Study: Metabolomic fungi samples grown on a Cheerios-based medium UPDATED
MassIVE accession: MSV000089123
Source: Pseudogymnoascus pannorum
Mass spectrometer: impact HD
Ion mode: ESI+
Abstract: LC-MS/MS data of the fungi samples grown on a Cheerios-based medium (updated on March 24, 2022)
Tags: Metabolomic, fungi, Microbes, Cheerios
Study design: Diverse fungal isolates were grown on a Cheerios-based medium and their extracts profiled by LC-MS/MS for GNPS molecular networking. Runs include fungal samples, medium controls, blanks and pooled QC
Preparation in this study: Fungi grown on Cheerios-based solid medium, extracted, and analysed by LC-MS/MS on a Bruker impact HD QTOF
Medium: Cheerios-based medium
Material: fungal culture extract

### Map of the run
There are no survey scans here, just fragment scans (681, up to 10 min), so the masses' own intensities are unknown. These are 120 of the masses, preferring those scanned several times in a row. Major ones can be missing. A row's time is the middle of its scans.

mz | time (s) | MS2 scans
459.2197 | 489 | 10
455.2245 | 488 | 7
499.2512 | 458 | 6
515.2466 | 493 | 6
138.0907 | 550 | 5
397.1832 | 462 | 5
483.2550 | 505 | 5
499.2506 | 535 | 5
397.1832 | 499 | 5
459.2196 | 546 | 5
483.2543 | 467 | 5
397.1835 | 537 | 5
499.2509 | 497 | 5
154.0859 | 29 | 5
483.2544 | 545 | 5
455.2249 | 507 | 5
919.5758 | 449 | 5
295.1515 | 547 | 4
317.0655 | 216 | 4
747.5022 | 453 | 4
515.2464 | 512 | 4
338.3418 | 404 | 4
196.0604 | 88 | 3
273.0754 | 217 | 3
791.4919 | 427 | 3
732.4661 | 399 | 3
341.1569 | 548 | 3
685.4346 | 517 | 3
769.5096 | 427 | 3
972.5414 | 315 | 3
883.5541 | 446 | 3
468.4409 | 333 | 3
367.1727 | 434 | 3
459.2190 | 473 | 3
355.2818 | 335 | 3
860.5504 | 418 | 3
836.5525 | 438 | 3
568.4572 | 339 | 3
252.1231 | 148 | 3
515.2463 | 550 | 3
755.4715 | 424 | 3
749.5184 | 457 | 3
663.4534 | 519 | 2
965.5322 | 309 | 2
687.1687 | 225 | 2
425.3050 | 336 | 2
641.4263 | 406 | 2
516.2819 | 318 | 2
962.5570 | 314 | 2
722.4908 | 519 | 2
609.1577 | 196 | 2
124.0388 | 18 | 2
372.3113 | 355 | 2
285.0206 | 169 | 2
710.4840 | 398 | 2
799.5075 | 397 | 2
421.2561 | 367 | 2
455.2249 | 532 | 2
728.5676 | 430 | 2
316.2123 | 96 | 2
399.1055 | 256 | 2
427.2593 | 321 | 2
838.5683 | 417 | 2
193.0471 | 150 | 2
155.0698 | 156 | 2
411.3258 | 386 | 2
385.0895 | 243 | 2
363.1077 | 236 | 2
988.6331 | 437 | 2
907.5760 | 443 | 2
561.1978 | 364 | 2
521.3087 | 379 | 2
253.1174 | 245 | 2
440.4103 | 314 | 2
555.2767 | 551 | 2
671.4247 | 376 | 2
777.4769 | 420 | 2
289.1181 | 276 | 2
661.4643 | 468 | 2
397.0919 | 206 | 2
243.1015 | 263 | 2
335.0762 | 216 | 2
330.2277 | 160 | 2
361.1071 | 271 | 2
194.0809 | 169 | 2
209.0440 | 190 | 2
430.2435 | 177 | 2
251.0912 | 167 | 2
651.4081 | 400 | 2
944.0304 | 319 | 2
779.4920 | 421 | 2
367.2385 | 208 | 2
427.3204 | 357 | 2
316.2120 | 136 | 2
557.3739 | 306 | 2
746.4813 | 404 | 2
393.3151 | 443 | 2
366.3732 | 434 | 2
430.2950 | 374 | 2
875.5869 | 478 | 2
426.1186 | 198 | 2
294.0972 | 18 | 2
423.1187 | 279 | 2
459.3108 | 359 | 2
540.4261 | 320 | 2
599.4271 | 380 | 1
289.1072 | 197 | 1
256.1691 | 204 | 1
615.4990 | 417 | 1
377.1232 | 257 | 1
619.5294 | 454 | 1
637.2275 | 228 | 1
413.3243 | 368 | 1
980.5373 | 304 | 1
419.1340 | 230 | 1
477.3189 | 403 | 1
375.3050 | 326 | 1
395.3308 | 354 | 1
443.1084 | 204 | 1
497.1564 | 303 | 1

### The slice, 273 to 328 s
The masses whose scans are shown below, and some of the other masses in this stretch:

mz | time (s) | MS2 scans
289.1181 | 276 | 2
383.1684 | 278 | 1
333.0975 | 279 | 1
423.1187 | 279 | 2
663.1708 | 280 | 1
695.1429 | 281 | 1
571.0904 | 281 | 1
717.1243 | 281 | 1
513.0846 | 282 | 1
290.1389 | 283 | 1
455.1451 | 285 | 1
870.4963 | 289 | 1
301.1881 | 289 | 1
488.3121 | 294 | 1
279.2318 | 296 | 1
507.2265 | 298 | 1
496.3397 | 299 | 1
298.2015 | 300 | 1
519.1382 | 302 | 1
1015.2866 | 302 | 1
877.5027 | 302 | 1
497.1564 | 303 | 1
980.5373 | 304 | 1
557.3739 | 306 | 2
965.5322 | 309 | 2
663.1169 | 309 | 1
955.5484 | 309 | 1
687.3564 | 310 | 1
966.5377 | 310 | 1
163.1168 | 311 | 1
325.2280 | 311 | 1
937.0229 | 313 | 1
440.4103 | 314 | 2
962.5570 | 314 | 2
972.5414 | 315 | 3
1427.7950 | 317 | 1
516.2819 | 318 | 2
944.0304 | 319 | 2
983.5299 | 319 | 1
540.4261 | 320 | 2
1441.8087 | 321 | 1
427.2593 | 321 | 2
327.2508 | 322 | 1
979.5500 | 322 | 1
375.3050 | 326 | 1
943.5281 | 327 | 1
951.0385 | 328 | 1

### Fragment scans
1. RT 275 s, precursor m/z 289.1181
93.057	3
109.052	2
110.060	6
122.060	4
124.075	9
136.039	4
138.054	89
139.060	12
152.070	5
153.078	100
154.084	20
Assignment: Likely formula C15H16N2O4 ([M+H]+, ion C15H17N2O4+). Confidence 0.96.
Annotated peaks:
153.078 = C8H11NO2+•
152.070 = C8H10NO2+
138.054 = C7H8NO2+
124.075 = C7H10NO+
122.060 = C7H8NO+
110.060 = C6H8NO+

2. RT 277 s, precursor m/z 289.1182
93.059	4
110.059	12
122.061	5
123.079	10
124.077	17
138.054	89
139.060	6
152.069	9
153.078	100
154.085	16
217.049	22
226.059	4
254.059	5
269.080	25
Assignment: Likely formula C15H16N2O4 ([M+H]+, ion C15H17N2O4+). Confidence 0.92.
Annotated peaks:
217.049 = C12H9O4+
153.078 = C8H11NO2+•
152.069 = C8H10NO2+
138.054 = C7H8NO2+

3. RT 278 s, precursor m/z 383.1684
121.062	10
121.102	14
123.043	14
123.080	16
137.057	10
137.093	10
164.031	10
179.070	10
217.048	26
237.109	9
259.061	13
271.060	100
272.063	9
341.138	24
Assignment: Unknown.

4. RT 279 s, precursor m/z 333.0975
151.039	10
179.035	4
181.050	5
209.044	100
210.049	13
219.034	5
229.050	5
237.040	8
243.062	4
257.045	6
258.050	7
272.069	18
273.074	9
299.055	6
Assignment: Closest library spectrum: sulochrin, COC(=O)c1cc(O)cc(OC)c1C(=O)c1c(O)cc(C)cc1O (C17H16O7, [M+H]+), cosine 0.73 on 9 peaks; too weak to name it.

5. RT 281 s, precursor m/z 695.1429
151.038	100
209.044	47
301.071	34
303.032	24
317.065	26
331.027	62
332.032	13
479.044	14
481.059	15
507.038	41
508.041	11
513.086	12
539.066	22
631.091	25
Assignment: Likely formula C34H30O14S ([M+H]+, ion C34H31O14S+). Confidence 0.99.
Annotated peaks:
631.091 = C32H23O12S+
507.038 = C25H15O10S+
479.044 = C20H15O14+
317.065 = C16H13O7+
301.071 = C16H13O6+
209.044 = C10H9O5+
151.038 = C8H7O3+

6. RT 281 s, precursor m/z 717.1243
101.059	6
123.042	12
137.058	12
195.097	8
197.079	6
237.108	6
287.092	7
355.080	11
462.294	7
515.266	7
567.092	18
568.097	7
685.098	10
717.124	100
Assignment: Comes out with scan 5, and together they fit one molecule, C34H30O14S, as [M+H]+ there and [M+Na]+ here. So this ion is probably C34H30NaO14S+.
Annotated peaks:
717.124 = C34H30NaO14S+ precursor
685.098 = C33H26NaO13S+
237.108 = C11H18NaO4+
197.079 = C10H13O4+
137.058 = C6H10NaO2+
101.059 = C5H9O2+

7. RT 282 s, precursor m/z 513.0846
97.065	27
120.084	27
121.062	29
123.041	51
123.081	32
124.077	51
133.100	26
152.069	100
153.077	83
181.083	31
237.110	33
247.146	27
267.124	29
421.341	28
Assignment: Low-mass fragments fit 97.065 C6H9O+.

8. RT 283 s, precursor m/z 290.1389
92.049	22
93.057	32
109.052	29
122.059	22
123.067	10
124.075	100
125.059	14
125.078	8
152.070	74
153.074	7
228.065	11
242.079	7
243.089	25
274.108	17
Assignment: Likely formula C16H19NO4 ([M+H]+, ion C16H20NO4+). Confidence 0.90.
Ranked candidates for C16H19NO4 [M+H]+:
0.24 N-(2,4-dimethoxyphenyl)-2,4-dimethoxyaniline, COc1ccc(Nc2ccc(OC)cc2OC)c(OC)c1
0.03 N-(2,5-dimethoxyphenyl)-2,5-dimethoxyaniline, COc1ccc(OC)c(Nc2cc(OC)ccc2OC)c1
0.73 something else
Annotated peaks:
243.089 = C14H13NO3+•
242.079 = C14H12NO3+
228.065 = C13H10NO3+
152.070 = C8H10NO2+
125.059 = C7H9O2+
124.075 = C7H10NO+
122.059 = C7H8NO+
109.052 = C6H7NO+•
93.057 = C6H7N+•
92.049 = C6H6N+

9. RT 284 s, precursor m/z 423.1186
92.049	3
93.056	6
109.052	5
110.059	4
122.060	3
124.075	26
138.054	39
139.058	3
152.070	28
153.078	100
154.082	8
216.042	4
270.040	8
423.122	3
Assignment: Low-mass fragments fit 152.070 C8H10NO2+, 124.075 C7H10NO+.

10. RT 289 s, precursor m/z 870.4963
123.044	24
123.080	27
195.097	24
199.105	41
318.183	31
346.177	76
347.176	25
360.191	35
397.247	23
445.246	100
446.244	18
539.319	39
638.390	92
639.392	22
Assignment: Unassigned.

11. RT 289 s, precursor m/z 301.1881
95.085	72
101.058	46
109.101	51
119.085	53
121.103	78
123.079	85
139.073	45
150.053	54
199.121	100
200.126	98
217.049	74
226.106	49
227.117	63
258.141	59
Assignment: Low-mass fragments fit 119.085 C9H11+, 109.101 C8H13+, 95.085 C7H11+.

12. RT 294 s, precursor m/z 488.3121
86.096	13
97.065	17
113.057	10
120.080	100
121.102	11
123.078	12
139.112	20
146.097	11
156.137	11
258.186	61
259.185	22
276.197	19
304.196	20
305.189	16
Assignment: [M+H]+ of C27H41N3O5; a weak lead is Beauveriolide III, CCCCC(C)C1CC(O)=NC(Cc2ccccc2)C(O)=NC(C)C(O)=NC(C(C)CC)C(=O)O1 or something close to it. Confidence 0.51.
Ranked candidates for C27H41N3O5 [M+H]+:
0.23 Beauveriolide III, CCCCC(C)C1CC(O)=NC(Cc2ccccc2)C(O)=NC(C)C(O)=NC(C(C)CC)C(=O)O1
0.13 Beauverolide I, CCCCC(C)C1CC(=O)NC(Cc2ccccc2)C(=O)NC(C)C(=O)NC(CC(C)C)C(=O)O1
0.64 something else
Annotated peaks:
258.186 = C17H24NO+
139.112 = C9H15O+
121.102 = C9H13+
120.080 = C8H10N+
97.065 = C6H9O+
86.096 = C5H12N+

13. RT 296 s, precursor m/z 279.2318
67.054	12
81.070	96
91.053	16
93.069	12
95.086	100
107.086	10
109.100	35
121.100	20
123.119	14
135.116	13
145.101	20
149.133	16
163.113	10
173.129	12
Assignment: Ion formula C18H31O2+; adduct and structure open. Confidence 1.00. Class: Fatty Acyls.
Annotated peaks:
149.133 = C11H17+
145.101 = C11H13+
135.116 = C10H15+
121.100 = C9H13+
109.100 = C8H13+
95.086 = C7H11+
93.069 = C7H9+
91.053 = C7H7+
81.070 = C6H9+
67.054 = C5H7+

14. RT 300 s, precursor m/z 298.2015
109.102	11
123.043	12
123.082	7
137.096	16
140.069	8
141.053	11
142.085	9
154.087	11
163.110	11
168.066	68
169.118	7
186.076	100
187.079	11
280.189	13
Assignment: Likely formula C16H27NO4 ([M+H]+, ion C16H28NO4+). Confidence 0.93.
Annotated peaks:
280.189 = C16H26NO3+
186.076 = C8H12NO4+
168.066 = C8H10NO3+
163.110 = C11H15O+
142.085 = C7H12NO2+
140.069 = C7H10NO2+
137.096 = C9H13O+
109.102 = C8H13+

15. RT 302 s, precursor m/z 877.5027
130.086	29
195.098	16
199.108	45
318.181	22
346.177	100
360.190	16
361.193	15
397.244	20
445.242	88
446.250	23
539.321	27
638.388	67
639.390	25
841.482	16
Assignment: Neutral losses: 2 H2O to 841.482. Low-mass fragments fit 130.086 C6H12NO2+.

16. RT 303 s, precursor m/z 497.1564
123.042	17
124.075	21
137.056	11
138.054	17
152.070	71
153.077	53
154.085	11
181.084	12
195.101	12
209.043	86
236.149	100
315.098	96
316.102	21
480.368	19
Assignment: Tentative composition C25H25N2O9+. Confidence 0.74.
Annotated peaks:
315.098 = C16H15N2O5+
209.043 = C10H9O5+
195.101 = C11H15O3+
154.085 = C8H12NO2+
153.077 = C8H11NO2+•
152.070 = C8H10NO2+
138.054 = C7H8NO2+
137.056 = C3H9N2O4+
124.075 = C7H10NO+

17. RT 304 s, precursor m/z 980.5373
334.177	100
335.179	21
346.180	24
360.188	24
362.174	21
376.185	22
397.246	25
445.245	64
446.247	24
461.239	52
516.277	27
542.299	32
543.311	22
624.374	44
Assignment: Unassigned.

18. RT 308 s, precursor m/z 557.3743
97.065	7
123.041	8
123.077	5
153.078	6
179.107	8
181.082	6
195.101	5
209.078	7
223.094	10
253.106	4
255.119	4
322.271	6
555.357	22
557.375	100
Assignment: Not annotated.

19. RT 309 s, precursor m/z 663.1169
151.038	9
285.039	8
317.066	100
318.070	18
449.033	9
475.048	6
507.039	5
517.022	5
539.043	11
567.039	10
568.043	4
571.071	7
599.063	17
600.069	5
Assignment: Tentative composition C27H28NaO18+. A better scan would help confirm this. Confidence 0.81.
Annotated peaks:
571.071 = C26H19O15+
539.043 = C25H15O14+
517.022 = C20H14NaO15+
507.039 = C21H15O15+
317.066 = C16H13O7+
285.039 = C15H9O6+
151.038 = C8H7O3+

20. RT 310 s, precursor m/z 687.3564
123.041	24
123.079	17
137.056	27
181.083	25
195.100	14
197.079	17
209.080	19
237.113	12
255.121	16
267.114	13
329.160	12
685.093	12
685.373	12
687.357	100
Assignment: Not annotated.

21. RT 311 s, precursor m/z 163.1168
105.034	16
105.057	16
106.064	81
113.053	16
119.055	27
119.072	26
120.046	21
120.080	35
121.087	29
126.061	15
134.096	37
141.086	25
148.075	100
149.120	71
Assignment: Not annotated.

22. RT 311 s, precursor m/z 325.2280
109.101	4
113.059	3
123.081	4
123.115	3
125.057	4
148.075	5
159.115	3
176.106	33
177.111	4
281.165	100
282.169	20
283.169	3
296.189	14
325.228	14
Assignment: Tentative composition C21H29N2O+. A better scan would help confirm this. Confidence 0.72.
Annotated peaks:
325.228 = C21H29N2O+ precursor
281.165 = C18H21N2O+
176.106 = C11H14NO+
148.075 = C9H10NO+

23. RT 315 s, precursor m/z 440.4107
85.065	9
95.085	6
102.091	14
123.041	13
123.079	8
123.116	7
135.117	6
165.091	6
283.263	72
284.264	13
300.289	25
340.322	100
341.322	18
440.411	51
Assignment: Tentative composition C27H54NO3+. A better scan would help confirm this.

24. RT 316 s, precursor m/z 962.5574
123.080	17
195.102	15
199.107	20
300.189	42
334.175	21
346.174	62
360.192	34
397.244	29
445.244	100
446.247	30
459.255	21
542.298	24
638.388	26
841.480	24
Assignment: No confident match or formula.

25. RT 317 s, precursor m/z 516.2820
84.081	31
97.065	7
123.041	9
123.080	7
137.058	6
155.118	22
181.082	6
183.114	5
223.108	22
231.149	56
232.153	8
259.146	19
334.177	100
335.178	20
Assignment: Likely formula C26H37N5O6 ([M+H]+, ion C26H38N5O6+). Confidence 0.89.
Annotated peaks:
231.149 = C14H19N2O+
223.108 = C11H15N2O3+
155.118 = C8H15N2O+
97.065 = C6H9O+
84.081 = C5H10N+

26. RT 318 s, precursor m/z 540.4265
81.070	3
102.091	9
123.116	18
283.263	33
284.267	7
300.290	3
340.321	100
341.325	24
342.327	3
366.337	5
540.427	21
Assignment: Likely formula C31H57NO6 ([M+H]+, ion C31H58NO6+). Confidence 0.81.
Ranked candidates for C31H57NO6 [M+H]+:
0.23 CCCCCCCCCCCCCCCC(=O)OCCN1C(C)(C)CC(OC(=O)CCC(=O)O)CC1(C)C (in silico)
0.77 something else
Annotated peaks:
540.427 = C31H58NO6+ precursor
366.337 = C23H44NO2+
340.321 = C21H42NO2+
283.263 = C18H35O2+
123.116 = C9H15+
102.091 = C5H12NO+

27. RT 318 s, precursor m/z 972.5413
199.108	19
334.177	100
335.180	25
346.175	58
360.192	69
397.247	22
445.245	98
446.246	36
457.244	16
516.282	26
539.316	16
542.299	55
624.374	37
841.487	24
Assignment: No annotation.

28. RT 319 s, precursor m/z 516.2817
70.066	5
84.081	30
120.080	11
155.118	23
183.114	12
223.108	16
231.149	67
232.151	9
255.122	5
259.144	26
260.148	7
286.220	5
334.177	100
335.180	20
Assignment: Likely formula C26H37N5O6 ([M+H]+, ion C26H38N5O6+). Confidence 0.90.
Annotated peaks:
259.144 = C15H19N2O2+
231.149 = C14H19N2O+
155.118 = C8H15N2O+
120.080 = C8H10N+
84.081 = C5H10N+

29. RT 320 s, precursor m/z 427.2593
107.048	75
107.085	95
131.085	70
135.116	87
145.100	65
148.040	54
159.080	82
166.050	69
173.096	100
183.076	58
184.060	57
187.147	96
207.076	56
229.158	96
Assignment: Likely formula C25H34N2O4 ([M+H]+, ion C25H35N2O4+). Confidence 0.73.
Annotated peaks:
229.158 = C16H21O+
207.076 = C10H11N2O3+
187.147 = C14H19+
184.060 = C8H10NO4+
183.076 = C8H11N2O3+
173.096 = C12H13O+
166.050 = C8H8NO3+
159.080 = C11H11O+
148.040 = C8H6NO2+
145.100 = C11H13+
135.116 = C10H15+
131.085 = C10H11+
107.085 = C8H11+
107.048 = C7H7O+

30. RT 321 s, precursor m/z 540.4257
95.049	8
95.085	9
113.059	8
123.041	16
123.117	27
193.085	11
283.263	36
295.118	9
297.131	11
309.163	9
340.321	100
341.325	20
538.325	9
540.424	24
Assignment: Tentative composition C31H58NO6+. Confidence 0.81.
Annotated peaks:
540.424 = C31H58NO6+ precursor
340.321 = C21H42NO2+
297.131 = C15H21O6+
283.263 = C18H35O2+
193.085 = C11H13O3+
123.117 = C9H15+
113.059 = C6H9O2+
95.085 = C7H11+
95.049 = C6H7O+

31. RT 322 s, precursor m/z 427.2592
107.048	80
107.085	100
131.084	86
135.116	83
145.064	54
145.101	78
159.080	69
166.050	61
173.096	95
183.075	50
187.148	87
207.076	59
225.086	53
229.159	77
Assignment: Likely formula C25H34N2O4 ([M+H]+, ion C25H35N2O4+). Confidence 0.73.
Annotated peaks:
229.159 = C16H21O+
225.086 = C10H13N2O4+
207.076 = C10H11N2O3+
187.148 = C14H19+
183.075 = C8H11N2O3+
173.096 = C12H13O+
166.050 = C8H8NO3+
159.080 = C11H11O+
145.101 = C11H13+
145.064 = C10H9O+
135.116 = C10H15+
131.084 = C10H11+
107.085 = C8H11+
107.048 = C7H7O+

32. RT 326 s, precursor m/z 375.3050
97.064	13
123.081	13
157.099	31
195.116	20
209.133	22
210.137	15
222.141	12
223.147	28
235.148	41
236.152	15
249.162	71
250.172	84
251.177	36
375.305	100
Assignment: Tentative composition C28H39+. Another ion of the same compound would help confirm this. Confidence 0.62.
Annotated peaks:
375.305 = C28H39+ precursor
250.172 = C19H22+•
249.162 = C19H21+
235.148 = C18H19+
223.147 = C17H19+
195.116 = C15H15+

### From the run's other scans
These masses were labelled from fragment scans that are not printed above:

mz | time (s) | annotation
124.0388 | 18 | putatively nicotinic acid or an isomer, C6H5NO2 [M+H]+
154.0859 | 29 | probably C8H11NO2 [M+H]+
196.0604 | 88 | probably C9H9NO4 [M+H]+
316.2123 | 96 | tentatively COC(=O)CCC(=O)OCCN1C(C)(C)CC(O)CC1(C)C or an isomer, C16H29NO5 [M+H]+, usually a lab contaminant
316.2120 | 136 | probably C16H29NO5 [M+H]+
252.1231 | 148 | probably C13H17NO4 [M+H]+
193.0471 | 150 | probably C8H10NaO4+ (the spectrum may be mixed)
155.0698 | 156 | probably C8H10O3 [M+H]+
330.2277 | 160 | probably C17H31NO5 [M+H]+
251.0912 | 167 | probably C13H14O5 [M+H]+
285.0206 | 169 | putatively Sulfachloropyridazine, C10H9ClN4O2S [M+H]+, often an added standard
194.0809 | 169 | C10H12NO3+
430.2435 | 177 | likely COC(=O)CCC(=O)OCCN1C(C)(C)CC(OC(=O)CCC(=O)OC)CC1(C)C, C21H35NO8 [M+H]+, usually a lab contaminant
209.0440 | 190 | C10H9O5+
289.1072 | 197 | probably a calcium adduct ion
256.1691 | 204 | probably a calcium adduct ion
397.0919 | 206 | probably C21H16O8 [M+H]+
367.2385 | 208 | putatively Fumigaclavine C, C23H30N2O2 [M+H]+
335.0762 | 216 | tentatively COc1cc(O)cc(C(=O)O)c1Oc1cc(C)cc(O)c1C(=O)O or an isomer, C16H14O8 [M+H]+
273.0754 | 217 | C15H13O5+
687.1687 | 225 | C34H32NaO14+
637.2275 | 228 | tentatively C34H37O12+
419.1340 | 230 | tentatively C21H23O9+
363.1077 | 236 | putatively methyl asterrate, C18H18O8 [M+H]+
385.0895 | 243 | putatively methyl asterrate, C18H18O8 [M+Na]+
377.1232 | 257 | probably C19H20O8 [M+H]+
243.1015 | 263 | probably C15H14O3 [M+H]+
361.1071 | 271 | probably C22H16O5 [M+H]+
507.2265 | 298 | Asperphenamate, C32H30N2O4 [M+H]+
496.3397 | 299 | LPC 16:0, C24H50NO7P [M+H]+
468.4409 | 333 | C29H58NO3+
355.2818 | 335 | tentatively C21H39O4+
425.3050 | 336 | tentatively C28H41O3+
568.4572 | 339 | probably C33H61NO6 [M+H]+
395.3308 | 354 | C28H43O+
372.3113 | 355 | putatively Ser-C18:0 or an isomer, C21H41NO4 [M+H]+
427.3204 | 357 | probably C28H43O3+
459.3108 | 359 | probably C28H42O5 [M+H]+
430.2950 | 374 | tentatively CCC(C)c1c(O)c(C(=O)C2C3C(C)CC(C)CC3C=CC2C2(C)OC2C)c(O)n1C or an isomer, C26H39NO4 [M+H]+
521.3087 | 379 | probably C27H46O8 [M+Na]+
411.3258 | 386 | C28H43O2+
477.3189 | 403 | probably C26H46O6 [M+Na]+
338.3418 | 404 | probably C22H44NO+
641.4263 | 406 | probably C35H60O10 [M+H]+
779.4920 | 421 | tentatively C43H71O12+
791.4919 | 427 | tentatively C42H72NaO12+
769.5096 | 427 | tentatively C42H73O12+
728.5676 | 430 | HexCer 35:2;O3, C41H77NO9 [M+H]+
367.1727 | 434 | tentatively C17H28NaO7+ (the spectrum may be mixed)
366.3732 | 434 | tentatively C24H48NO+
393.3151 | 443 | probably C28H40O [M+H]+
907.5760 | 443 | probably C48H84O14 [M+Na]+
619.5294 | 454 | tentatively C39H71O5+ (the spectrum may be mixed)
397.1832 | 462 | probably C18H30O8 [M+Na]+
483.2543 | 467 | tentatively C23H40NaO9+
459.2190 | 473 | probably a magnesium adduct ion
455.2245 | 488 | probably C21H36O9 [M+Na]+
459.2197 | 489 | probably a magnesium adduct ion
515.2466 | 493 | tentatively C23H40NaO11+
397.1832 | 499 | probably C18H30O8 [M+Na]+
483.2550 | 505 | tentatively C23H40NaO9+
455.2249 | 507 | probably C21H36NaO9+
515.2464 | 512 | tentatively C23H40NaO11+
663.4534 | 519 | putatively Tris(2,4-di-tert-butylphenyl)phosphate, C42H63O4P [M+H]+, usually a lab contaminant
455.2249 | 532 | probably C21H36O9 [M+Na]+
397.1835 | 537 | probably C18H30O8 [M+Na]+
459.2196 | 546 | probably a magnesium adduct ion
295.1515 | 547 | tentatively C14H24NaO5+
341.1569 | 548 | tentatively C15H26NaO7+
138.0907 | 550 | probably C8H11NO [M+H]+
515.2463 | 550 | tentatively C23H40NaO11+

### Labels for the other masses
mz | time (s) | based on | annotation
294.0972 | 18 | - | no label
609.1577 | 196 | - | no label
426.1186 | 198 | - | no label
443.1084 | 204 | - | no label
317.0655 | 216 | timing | probably [M+H-H2O]+ of the molecule that gives 335.0762 (tentatively COc1cc(O)cc(C(=O)O)c1Oc1cc(C)cc(O)c1C(=O)O or an isomer)
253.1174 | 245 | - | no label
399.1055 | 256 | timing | probably [M+Na]+ of the molecule that gives 377.1232 (C19H20O8)
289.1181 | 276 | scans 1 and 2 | probably C15H16N2O4 [M+H]+
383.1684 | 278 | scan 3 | no label
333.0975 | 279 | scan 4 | no label
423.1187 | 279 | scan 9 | no label
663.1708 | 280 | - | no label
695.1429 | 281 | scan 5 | probably C34H30O14S [M+H]+
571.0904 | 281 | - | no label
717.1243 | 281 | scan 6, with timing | probably [M+Na]+ of the molecule that gives 695.1429 (C34H30O14S)
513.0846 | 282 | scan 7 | no label
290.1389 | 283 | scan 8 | probably C16H19NO4 [M+H]+
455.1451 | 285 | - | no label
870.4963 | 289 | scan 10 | no label
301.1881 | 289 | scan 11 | no label
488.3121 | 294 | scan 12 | tentatively Beauveriolide III or an isomer, C27H41N3O5 [M+H]+
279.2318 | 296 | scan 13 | C18H31O2+
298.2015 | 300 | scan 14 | probably C16H27NO4 [M+H]+
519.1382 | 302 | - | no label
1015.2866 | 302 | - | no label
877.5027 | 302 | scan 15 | no label
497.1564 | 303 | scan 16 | tentatively C25H25N2O9+
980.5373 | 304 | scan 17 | no label
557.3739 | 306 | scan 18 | no label
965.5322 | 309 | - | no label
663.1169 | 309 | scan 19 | tentatively C27H28NaO18+
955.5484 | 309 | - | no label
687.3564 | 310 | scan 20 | no label
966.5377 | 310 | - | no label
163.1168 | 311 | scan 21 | no label
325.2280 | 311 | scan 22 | tentatively C21H29N2O+
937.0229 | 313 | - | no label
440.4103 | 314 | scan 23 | tentatively C27H54NO3+
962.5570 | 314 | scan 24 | no label
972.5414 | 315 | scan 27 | no label
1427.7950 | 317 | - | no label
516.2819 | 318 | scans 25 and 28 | probably C26H37N5O6 [M+H]+
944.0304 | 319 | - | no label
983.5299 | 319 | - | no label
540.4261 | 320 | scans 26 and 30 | probably C31H57NO6 [M+H]+
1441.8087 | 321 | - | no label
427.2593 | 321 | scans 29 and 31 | probably C25H34N2O4 [M+H]+
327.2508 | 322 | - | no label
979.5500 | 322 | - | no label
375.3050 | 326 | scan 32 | tentatively C28H39+
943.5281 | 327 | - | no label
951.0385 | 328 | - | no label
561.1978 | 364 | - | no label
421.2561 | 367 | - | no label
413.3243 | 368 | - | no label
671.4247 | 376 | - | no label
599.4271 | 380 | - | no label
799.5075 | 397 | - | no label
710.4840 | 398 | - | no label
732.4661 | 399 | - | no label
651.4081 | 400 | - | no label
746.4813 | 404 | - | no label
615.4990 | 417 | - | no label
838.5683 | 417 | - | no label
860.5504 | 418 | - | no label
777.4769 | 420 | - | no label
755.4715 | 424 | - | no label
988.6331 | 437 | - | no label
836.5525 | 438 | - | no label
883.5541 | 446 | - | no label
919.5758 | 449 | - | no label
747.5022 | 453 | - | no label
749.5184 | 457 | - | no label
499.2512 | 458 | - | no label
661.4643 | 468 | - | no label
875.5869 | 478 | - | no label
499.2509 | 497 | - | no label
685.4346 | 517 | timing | probably [M+Na]+ of the molecule that gives 663.4534 (putatively Tris(2,4-di-tert-butylphenyl)phosphate), usually a lab contaminant
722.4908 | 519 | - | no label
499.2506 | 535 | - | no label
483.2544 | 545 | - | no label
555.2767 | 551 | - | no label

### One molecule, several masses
- At 216 s, 2 masses probably come from one molecule, tentatively COc1cc(O)cc(C(=O)O)c1Oc1cc(C)cc(O)c1C(=O)O or an isomer (C16H14O8): 335.0762 [M+H]+ and 317.0655 [M+H-H2O]+.
- At 257 s, 2 masses probably come from one molecule, C19H20O8: 377.1232 [M+H]+ and 399.1055 [M+Na]+.
- At 281 s, 2 masses probably come from one molecule, C34H30O14S: 695.1429 [M+H]+ and 717.1243 [M+Na]+.
- At 519 s, 2 masses probably come from one molecule, putatively Tris(2,4-di-tert-butylphenyl)phosphate (C42H63O4P), usually a lab contaminant: 663.4534 [M+H]+ and 685.4346 [M+Na]+.